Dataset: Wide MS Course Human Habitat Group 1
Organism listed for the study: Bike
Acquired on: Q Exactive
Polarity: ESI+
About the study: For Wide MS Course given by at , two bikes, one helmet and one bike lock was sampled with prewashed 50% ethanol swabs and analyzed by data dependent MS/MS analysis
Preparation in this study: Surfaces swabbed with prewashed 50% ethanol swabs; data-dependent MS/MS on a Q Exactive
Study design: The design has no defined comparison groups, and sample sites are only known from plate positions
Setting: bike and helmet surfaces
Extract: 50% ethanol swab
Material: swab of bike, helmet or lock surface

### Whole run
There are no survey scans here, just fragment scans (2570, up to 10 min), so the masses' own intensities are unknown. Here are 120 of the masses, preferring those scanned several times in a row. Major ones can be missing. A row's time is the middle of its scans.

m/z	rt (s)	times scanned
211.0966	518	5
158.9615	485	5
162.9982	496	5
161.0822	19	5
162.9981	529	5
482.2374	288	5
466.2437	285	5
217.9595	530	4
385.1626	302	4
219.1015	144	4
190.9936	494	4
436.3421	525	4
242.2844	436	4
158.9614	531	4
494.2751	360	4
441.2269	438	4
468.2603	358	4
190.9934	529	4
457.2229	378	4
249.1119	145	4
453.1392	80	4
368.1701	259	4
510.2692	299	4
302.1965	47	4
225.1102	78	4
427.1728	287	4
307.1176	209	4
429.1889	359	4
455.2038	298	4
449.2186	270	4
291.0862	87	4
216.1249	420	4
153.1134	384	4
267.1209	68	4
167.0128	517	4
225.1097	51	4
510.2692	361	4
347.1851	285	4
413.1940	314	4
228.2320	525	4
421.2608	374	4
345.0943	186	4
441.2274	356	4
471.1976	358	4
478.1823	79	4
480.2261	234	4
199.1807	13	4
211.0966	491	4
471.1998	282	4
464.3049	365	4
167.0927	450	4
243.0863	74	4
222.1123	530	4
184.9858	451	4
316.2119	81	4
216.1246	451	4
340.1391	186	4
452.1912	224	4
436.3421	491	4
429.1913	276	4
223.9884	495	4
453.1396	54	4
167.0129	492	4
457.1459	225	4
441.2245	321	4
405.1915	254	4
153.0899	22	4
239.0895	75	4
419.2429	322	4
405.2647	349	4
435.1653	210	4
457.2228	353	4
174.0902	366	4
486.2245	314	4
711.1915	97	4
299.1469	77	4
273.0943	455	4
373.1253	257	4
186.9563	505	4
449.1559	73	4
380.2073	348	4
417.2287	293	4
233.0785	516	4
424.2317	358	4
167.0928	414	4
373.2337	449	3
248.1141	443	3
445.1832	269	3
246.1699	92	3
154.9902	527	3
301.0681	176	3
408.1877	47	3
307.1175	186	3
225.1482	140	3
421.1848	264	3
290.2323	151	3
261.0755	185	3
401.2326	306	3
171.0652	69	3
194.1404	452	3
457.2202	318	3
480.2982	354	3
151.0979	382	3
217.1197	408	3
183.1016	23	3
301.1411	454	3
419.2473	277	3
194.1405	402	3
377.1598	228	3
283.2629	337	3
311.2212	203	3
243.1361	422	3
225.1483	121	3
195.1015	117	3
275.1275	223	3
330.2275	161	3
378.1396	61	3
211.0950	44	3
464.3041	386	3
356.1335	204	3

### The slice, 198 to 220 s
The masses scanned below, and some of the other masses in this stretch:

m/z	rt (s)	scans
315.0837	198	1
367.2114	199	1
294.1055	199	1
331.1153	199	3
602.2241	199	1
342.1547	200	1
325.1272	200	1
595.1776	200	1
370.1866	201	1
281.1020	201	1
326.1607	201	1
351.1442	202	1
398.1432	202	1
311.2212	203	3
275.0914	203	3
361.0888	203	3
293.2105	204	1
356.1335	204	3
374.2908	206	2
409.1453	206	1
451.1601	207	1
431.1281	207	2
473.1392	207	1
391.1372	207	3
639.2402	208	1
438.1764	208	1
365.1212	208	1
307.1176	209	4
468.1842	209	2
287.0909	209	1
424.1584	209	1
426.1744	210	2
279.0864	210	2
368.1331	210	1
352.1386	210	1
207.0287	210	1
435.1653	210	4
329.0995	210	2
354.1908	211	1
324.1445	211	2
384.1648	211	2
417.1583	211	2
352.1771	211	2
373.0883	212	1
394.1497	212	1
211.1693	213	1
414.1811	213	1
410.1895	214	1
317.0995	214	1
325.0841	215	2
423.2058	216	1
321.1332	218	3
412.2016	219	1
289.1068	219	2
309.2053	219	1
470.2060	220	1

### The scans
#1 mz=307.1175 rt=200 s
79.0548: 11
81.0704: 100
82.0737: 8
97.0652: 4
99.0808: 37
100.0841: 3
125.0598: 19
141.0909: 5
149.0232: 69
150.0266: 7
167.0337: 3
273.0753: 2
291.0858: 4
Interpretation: Likely formula C16H18O6 ([M+H]+, ion C16H19O6+). (p = 0.79).
Fragment ions: 79.0548: C6H7+; 81.0704: C6H9+; 97.0652: C6H9O+; 99.0808: C6H11O+; 125.0598: C7H9O2+; 141.0909: C8H13O2+; 291.0858: C15H15O6+ loss of CH4

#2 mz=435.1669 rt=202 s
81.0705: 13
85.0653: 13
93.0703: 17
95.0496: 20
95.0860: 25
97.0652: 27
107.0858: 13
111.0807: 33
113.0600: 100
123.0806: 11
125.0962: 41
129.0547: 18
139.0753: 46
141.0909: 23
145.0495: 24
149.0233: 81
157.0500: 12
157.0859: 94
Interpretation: Tentative formulas, best first: C22H27O9+ 0.27. By mass alone: 157.0859 C8H13O3+, 141.0909 C8H13O2+, 129.0547 C6H9O3+, 113.0600 C6H9O2+, 111.0807 C7H11O+, 107.0858 C8H11+, 97.0652 C6H9O+, 95.0860 C7H11+, 95.0496 C6H7O+, 93.0703 C7H9+, 85.0653 C5H9O+, 81.0705 C6H9+.

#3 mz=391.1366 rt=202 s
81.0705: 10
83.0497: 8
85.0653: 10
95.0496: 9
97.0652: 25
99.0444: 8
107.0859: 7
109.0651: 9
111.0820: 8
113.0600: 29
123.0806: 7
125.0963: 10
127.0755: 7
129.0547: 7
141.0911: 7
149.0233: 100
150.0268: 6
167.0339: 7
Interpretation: Tentative formulas, best first: C18H24NaO8+ 0.13. By mass alone: 141.0911 C8H13O2+, 129.0547 C6H9O3+, 127.0755 C7H11O2+, 113.0600 C6H9O2+, 109.0651 C7H9O+, 107.0859 C8H11+, 99.0444 C5H7O2+, 97.0652 C6H9O+, 95.0496 C6H7O+, 85.0653 C5H9O+, 83.0497 C5H7O+, 81.0705 C6H9+.

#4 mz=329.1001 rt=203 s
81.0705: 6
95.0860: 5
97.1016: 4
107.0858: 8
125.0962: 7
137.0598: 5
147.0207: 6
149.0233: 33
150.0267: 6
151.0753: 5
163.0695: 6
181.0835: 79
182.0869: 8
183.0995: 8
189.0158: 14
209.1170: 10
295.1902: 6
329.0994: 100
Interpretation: Elutes with scan 1, and the two masses fit one molecule, C16H18O6, as [M+H]+ there and [M+Na]+ here. The ion is then C16H18NaO6+.
Fragment ions: 81.0705: C6H9+; 95.0860: C7H11+; 97.1016: C7H13+; 107.0858: C8H11+; 137.0598: C8H9O2+; 151.0753: C9H11O2+; 181.0835: C8H14NaO3+; 189.0158: C8H6NaO4+; 209.1170: C12H17O3+; 329.0994: C16H18NaO6+ (precursor)

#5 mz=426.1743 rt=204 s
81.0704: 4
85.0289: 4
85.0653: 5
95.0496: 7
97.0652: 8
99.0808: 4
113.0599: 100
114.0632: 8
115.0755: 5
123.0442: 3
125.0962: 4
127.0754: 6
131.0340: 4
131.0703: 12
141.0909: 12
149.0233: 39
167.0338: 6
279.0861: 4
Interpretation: Tentative formulas, best first: C20H28NO9+ 0.19. By mass alone: 141.0909 C8H13O2+, 131.0703 C6H11O3+, 127.0754 C7H11O2+, 113.0599 C6H9O2+, 97.0652 C6H9O+, 95.0496 C6H7O+, 85.0653 C5H9O+.

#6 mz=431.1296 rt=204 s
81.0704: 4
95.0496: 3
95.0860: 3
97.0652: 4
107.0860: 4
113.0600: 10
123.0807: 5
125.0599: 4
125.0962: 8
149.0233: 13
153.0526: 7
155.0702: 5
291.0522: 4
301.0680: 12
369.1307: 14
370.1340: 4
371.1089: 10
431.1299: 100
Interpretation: Mass differences fit C2H4O2 to 371.1089. By mass alone: 155.0702 C8H11O3+, 125.0599 C7H9O2+, 113.0600 C6H9O2+, 107.0860 C8H11+, 97.0652 C6H9O+, 95.0860 C7H11+, 95.0496 C6H7O+, 81.0704 C6H9+.

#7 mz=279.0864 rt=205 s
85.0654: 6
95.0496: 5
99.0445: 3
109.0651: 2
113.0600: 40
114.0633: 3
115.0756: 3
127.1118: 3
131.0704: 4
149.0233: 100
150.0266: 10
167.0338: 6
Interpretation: Tentative composition C14H15O6+. (p = 0.58).
Fragment ions: 85.0654: C5H9O+; 95.0496: C6H7O+; 113.0600: C6H9O2+; 131.0704: C6H11O3+; 167.0338: C8H7O4+

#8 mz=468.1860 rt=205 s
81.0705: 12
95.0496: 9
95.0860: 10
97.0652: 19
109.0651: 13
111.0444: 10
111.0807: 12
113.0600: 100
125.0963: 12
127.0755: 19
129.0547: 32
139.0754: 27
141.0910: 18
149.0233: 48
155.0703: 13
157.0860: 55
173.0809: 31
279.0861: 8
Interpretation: Tentative composition C22H30NO10+. Another ion of the same compound would help confirm this. (p = 0.67).
Fragment ions: 81.0705: C6H9+; 95.0496: C6H7O+; 95.0860: C7H11+; 97.0652: C6H9O+; 109.0651: C7H9O+; 111.0444: C6H7O2+; 111.0807: C7H11O+; 113.0600: C6H9O2+; 127.0755: C7H11O2+; 129.0547: C6H9O3+; 139.0754: C8H11O2+; 141.0910: C8H13O2+; 155.0703: C8H11O3+; 157.0860: C8H13O3+; 173.0809: C8H13O4+; 279.0861: C14H15O6+

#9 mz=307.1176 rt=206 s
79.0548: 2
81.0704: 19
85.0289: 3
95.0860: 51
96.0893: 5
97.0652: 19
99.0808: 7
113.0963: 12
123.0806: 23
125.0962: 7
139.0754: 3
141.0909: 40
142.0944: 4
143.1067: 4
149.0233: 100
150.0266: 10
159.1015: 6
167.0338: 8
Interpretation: Likely formula C16H18O6 ([M+H]+, ion C16H19O6+). (p = 0.82). Likely class: Benzene and substituted derivatives.
Fragment ions: 81.0704: C6H9+; 95.0860: C7H11+; 97.0652: C6H9O+; 99.0808: C6H11O+; 113.0963: C7H13O+; 141.0909: C8H13O2+; 159.1015: C8H15O3+; 167.0338: C8H7O4+

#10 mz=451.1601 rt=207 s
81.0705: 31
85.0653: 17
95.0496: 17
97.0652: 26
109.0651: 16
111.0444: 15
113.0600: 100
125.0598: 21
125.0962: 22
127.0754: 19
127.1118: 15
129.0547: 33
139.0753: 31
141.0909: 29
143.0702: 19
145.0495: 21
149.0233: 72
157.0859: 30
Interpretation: Tentative composition C22H27O10+. (p = 0.82).
Fragment ions: 81.0705: C6H9+; 85.0653: C5H9O+; 95.0496: C6H7O+; 97.0652: C6H9O+; 109.0651: C7H9O+; 111.0444: C6H7O2+; 113.0600: C6H9O2+; 125.0598: C7H9O2+; 127.0754: C7H11O2+; 127.1118: C8H15O+; 129.0547: C6H9O3+; 139.0753: C8H11O2+; 141.0909: C8H13O2+; 143.0702: C7H11O3+; 145.0495: C6H9O4+; 157.0859: C8H13O3+

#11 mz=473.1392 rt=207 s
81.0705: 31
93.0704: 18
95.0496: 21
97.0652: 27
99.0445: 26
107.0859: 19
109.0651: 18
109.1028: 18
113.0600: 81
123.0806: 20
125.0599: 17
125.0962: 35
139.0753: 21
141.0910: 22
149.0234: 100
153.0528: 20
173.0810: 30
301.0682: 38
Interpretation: Tentative composition C22H26NaO10+. Another ion of the same compound would help confirm this. (p = 0.65).
Fragment ions: 81.0705: C6H9+; 93.0704: C7H9+; 95.0496: C6H7O+; 97.0652: C6H9O+; 99.0445: C5H7O2+; 107.0859: C8H11+; 109.0651: C7H9O+; 113.0600: C6H9O2+; 125.0599: C7H9O2+; 139.0753: C8H11O2+; 141.0910: C8H13O2+; 153.0528: C6H10NaO3+; 173.0810: C8H13O4+; 301.0682: C14H14NaO6+

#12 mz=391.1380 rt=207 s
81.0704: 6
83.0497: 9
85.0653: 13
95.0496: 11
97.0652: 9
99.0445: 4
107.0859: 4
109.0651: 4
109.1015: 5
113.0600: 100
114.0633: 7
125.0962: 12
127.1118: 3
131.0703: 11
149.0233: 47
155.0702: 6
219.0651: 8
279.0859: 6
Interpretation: Tentative formulas, best first: C20H23O8+ 0.83. The first would be C20H22O8 as [M+H]+. Under C20H23O8+: assigned ions: 279.0859 C14H15O6+, 219.0651 C12H11O4+, 155.0702 C8H11O3+, 131.0703 C6H11O3+, 113.0600 C6H9O2+, 109.1015 C8H13+, 97.0652 C6H9O+, 95.0496 C6H7O+, 85.0653 C5H9O+, 83.0497 C5H7O+, 81.0704 C6H9+.

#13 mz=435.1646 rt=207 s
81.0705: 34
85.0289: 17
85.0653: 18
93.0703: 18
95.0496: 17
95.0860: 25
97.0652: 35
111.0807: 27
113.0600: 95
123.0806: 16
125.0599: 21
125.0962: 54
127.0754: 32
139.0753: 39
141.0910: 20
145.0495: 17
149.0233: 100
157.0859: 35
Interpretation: Tentative composition C22H27O9+. Another ion of the same compound would help confirm this. (p = 0.76).
Fragment ions: 81.0705: C6H9+; 85.0289: C4H5O2+; 85.0653: C5H9O+; 93.0703: C7H9+; 95.0496: C6H7O+; 95.0860: C7H11+; 97.0652: C6H9O+; 111.0807: C7H11O+; 113.0600: C6H9O2+; 125.0599: C7H9O2+; 127.0754: C7H11O2+; 139.0753: C8H11O2+; 141.0910: C8H13O2+; 145.0495: C6H9O4+; 157.0859: C8H13O3+

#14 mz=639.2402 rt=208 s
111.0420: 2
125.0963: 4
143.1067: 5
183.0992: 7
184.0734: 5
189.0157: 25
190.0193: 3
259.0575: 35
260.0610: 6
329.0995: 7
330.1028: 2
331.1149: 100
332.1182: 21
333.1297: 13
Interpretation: Tentative formulas, best first: C32H40NaO12+ 0.20. By mass alone: 143.1067 C8H15O2+.

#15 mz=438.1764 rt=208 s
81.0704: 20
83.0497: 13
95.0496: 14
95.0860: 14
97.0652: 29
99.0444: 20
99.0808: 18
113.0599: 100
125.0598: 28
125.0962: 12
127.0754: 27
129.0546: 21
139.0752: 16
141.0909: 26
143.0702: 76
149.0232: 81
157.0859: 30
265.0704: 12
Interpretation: Tentative composition C21H28NO9+. (p = 0.60).
Fragment ions: 81.0704: C6H9+; 83.0497: C5H7O+; 95.0496: C6H7O+; 95.0860: C7H11+; 97.0652: C6H9O+; 99.0444: C5H7O2+; 99.0808: C6H11O+; 113.0599: C6H9O2+; 125.0598: C7H9O2+; 127.0754: C7H11O2+; 129.0546: C6H9O3+; 139.0752: C8H11O2+; 141.0909: C8H13O2+; 143.0702: C7H11O3+; 157.0859: C8H13O3+; 265.0704: C13H13O6+

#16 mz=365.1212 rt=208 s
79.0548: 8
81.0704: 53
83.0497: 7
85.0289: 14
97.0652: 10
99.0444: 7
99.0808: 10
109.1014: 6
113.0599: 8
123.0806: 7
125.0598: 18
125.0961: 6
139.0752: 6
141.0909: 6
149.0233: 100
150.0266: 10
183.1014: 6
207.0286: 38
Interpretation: Tentative formulas, best first: C18H21O8+ 0.22; C16H22NaO8+ 0.08. By mass alone: 125.0598 C7H9O2+, 113.0599 C6H9O2+, 109.1014 C8H13+, 99.0808 C6H11O+, 99.0444 C5H7O2+, 97.0652 C6H9O+, 85.0289 C4H5O2+, 83.0497 C5H7O+, 81.0704 C6H9+, 79.0548 C6H7+.

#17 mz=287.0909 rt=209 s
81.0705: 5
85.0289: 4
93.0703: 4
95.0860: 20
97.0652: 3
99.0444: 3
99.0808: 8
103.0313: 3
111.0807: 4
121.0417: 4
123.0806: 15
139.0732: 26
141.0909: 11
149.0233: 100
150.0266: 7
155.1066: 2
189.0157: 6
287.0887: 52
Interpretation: Tentative formulas, best first: C16H15O5+ 0.72. The first would be C16H14O5 as [M+H]+. Under C16H15O5+: fragments: 85.0289 C4H5O2+, 81.0705 C6H9+.

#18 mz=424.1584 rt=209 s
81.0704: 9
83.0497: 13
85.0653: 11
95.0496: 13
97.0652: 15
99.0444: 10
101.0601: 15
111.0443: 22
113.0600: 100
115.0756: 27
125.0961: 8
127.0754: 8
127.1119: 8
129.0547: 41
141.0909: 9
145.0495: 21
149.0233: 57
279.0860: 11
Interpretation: Tentative formulas, best first: C20H26NO9+ 0.22. By mass alone: 141.0909 C8H13O2+, 129.0547 C6H9O3+, 127.1119 C8H15O+, 127.0754 C7H11O2+, 115.0756 C6H11O2+, 113.0600 C6H9O2+, 111.0443 C6H7O2+, 101.0601 C5H9O2+, 99.0444 C5H7O2+, 97.0652 C6H9O+, 95.0496 C6H7O+, 85.0653 C5H9O+, 83.0497 C5H7O+, 81.0704 C6H9+.

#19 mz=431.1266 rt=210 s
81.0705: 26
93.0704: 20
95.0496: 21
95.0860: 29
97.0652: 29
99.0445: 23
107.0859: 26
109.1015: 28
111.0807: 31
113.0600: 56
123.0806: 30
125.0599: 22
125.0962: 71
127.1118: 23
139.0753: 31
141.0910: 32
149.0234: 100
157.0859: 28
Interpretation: Tentative formulas, best first: C29H19O4+ 0.27; C21H23N2O6S+ 0.10. By mass alone: 157.0859 C8H13O3+, 141.0910 C8H13O2+, 127.1118 C8H15O+, 125.0599 C7H9O2+, 113.0600 C6H9O2+, 111.0807 C7H11O+, 109.1015 C8H13+, 107.0859 C8H11+, 99.0445 C5H7O2+, 97.0652 C6H9O+, 95.0860 C7H11+, 95.0496 C6H7O+, 93.0704 C7H9+, 81.0705 C6H9+.

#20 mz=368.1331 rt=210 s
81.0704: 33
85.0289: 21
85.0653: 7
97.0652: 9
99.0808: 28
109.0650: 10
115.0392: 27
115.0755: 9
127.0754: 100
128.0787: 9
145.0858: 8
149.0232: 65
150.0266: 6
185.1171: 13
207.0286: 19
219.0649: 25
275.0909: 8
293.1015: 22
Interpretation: Tentative formulas, best first: C17H22NO8+ 0.74. The first would be C17H18O8 as [M+NH4]+. Under C17H22NO8+: fragment formulas: 293.1015 C15H17O6+, 275.0909 C15H15O5+, 219.0649 C12H11O4+, 207.0286 C10H7O5+, 185.1171 C10H17O3+, 145.0858 C7H13O3+, 127.0754 C7H11O2+, 115.0755 C6H11O2+, 115.0392 C5H7O3+, 109.0650 C7H9O+, 99.0808 C6H11O+, 97.0652 C6H9O+, 85.0653 C5H9O+, 85.0289 C4H5O2+, 81.0704 C6H9+. Mass differences fit C2H5NO2 to 293.1015.

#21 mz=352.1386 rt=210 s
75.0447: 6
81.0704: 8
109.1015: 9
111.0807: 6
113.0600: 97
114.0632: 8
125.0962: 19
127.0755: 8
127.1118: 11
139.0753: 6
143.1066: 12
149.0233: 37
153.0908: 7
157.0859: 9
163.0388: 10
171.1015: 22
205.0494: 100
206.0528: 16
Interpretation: Tentative composition C17H22NO7+. (p = 0.84).
Fragment ions: 75.0447: C3H7O2+; 81.0704: C6H9+; 109.1015: C8H13+; 111.0807: C7H11O+; 113.0600: C6H9O2+; 127.0755: C7H11O2+; 127.1118: C8H15O+; 139.0753: C8H11O2+; 143.1066: C8H15O2+; 153.0908: C9H13O2+; 157.0859: C8H13O3+; 163.0388: C9H7O3+; 171.1015: C9H15O3+; 205.0494: C11H9O4+

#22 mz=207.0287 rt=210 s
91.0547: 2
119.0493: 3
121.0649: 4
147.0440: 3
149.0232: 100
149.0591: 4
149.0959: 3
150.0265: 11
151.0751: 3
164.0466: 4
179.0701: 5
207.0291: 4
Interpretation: Tentative composition C10H7O5+. Possibly formed in the source. (p = 0.81)

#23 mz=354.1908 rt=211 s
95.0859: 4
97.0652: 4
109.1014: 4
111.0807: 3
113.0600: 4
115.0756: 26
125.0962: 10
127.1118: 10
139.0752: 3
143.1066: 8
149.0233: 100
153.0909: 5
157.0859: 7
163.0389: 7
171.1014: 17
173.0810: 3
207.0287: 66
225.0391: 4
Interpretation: [M+NH4]+ of C18H24O6; a weak lead is Butylphthalyl butylglycolate, CCCCOC(=O)COC(=O)c1ccccc1C(=O)OCCCC or something close to it. (p = 0.58).
Candidates for C18H24O6 [M+NH4]+, with the chance of each: 0.21 Butylphthalyl butylglycolate, CCCCOC(=O)COC(=O)c1ccccc1C(=O)OCCCC; 0.79 other
Fragment ions: 109.1014: C8H13+; 113.0600: C6H9O2+; 115.0756: C6H11O2+; 127.1118: C8H15O+; 143.1066: C8H15O2+; 153.0909: C9H13O2+; 157.0859: C8H13O3+; 163.0389: C9H7O3+; 171.1014: C9H15O3+

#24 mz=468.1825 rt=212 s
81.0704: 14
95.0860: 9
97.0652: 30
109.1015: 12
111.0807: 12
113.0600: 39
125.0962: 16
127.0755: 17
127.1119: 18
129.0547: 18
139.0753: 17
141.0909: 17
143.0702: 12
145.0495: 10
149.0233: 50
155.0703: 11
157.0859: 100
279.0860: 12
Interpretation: By mass alone: 157.0859 C8H13O3+, 155.0703 C8H11O3+, 143.0702 C7H11O3+, 141.0909 C8H13O2+, 129.0547 C6H9O3+, 127.1119 C8H15O+, 127.0755 C7H11O2+, 113.0600 C6H9O2+, 111.0807 C7H11O+, 109.1015 C8H13+, 97.0652 C6H9O+, 95.0860 C7H11+, 81.0704 C6H9+.

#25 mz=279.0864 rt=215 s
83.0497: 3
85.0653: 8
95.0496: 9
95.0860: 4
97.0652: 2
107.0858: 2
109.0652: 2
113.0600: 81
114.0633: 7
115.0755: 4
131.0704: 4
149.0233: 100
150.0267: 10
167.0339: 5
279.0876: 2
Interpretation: Tentative composition C14H15O6+. (p = 0.58).
Fragment ions: 85.0653: C5H9O+; 95.0496: C6H7O+; 113.0600: C6H9O2+; 131.0704: C6H11O3+; 167.0339: C8H7O4+; 279.0876: C14H15O6+ (precursor)

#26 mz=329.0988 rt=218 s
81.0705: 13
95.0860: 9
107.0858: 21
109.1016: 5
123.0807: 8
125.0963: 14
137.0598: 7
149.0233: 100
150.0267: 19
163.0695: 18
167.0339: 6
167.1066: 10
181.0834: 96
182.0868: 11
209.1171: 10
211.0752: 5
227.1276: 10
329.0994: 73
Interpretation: This mass peaks at the same time as that of scan 1, and together they fit one molecule, C16H18O6, as [M+H]+ there and [M+Na]+ here. The ion is then C16H18NaO6+.
Fragment ions: 81.0705: C6H9+; 95.0860: C7H11+; 107.0858: C8H11+; 109.1016: C8H13+; 137.0598: C8H9O2+; 167.0339: C8H7O4+; 167.1066: C10H15O2+; 181.0834: C8H14NaO3+; 209.1171: C12H17O3+; 211.0752: C14H11O2+; 329.0994: C16H18NaO6+ (precursor)

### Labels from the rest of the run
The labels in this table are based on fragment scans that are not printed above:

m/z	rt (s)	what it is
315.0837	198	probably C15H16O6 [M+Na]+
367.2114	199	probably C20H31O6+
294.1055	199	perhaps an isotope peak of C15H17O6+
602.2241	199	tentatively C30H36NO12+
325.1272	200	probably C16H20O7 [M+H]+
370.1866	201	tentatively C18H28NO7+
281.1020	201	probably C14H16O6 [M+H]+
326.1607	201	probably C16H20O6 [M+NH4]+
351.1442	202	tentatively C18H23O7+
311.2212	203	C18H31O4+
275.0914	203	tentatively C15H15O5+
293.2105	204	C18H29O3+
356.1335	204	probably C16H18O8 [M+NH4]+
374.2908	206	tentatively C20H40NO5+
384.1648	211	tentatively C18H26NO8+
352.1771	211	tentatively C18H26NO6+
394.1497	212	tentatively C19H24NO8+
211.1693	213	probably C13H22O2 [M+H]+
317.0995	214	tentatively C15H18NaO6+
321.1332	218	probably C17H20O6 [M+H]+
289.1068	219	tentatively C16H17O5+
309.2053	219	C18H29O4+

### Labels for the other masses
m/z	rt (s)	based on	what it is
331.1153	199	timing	probably [M+Na]+ of the molecule that gives 326.1607 (C16H20O6)
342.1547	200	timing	probably [M+NH4]+ of the molecule that gives 325.1272 (C16H20O7)
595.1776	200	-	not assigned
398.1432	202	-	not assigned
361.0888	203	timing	probably [M+Na]+ of the molecule that gives 356.1335 (C16H18O8)
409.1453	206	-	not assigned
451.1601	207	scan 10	tentatively C22H27O10+
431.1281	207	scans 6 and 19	not assigned
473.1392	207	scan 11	tentatively C22H26NaO10+
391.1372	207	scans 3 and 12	not assigned
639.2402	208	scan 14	not assigned
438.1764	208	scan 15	tentatively C21H28NO9+
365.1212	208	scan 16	not assigned
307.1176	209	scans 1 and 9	probably C16H18O6 [M+H]+
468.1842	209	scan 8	tentatively C22H30NO10+
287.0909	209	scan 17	not assigned
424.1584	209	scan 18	not assigned
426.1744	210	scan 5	not assigned
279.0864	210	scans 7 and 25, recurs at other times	tentatively C14H15O6+ (perhaps background, or a peak's tail)
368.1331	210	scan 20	not assigned
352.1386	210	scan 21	tentatively C17H22NO7+
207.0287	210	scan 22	tentatively C10H7O5+
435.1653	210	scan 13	tentatively C22H27O9+
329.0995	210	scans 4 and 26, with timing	probably [M+Na]+ of the molecule that gives 307.1176 (C16H18O6)
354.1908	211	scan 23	tentatively Butylphthalyl butylglycolate or an isomer, C18H24O6 [M+NH4]+, usually a lab contaminant
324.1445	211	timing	probably [M+NH4]+ of the molecule that gives 307.1176 (C16H18O6)
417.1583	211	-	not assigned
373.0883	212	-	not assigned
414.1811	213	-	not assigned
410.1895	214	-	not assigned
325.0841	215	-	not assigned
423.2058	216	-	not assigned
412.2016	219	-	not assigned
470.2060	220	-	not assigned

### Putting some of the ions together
- At 200 s, 2 masses probably come from one molecule, C16H20O7: 325.1272 [M+H]+ and 342.1547 [M+NH4]+.
- At 201 s, 2 masses probably come from one molecule, C16H20O6: 326.1607 [M+NH4]+ and 331.1153 [M+Na]+.
- At 204 s, 2 masses probably come from one molecule, C16H18O8: 356.1335 [M+NH4]+ and 361.0888 [M+Na]+.
- At 209 s, 3 masses probably come from one molecule, C16H18O6: 307.1176 [M+H]+, 329.0995 [M+Na]+ and 324.1445 [M+NH4]+.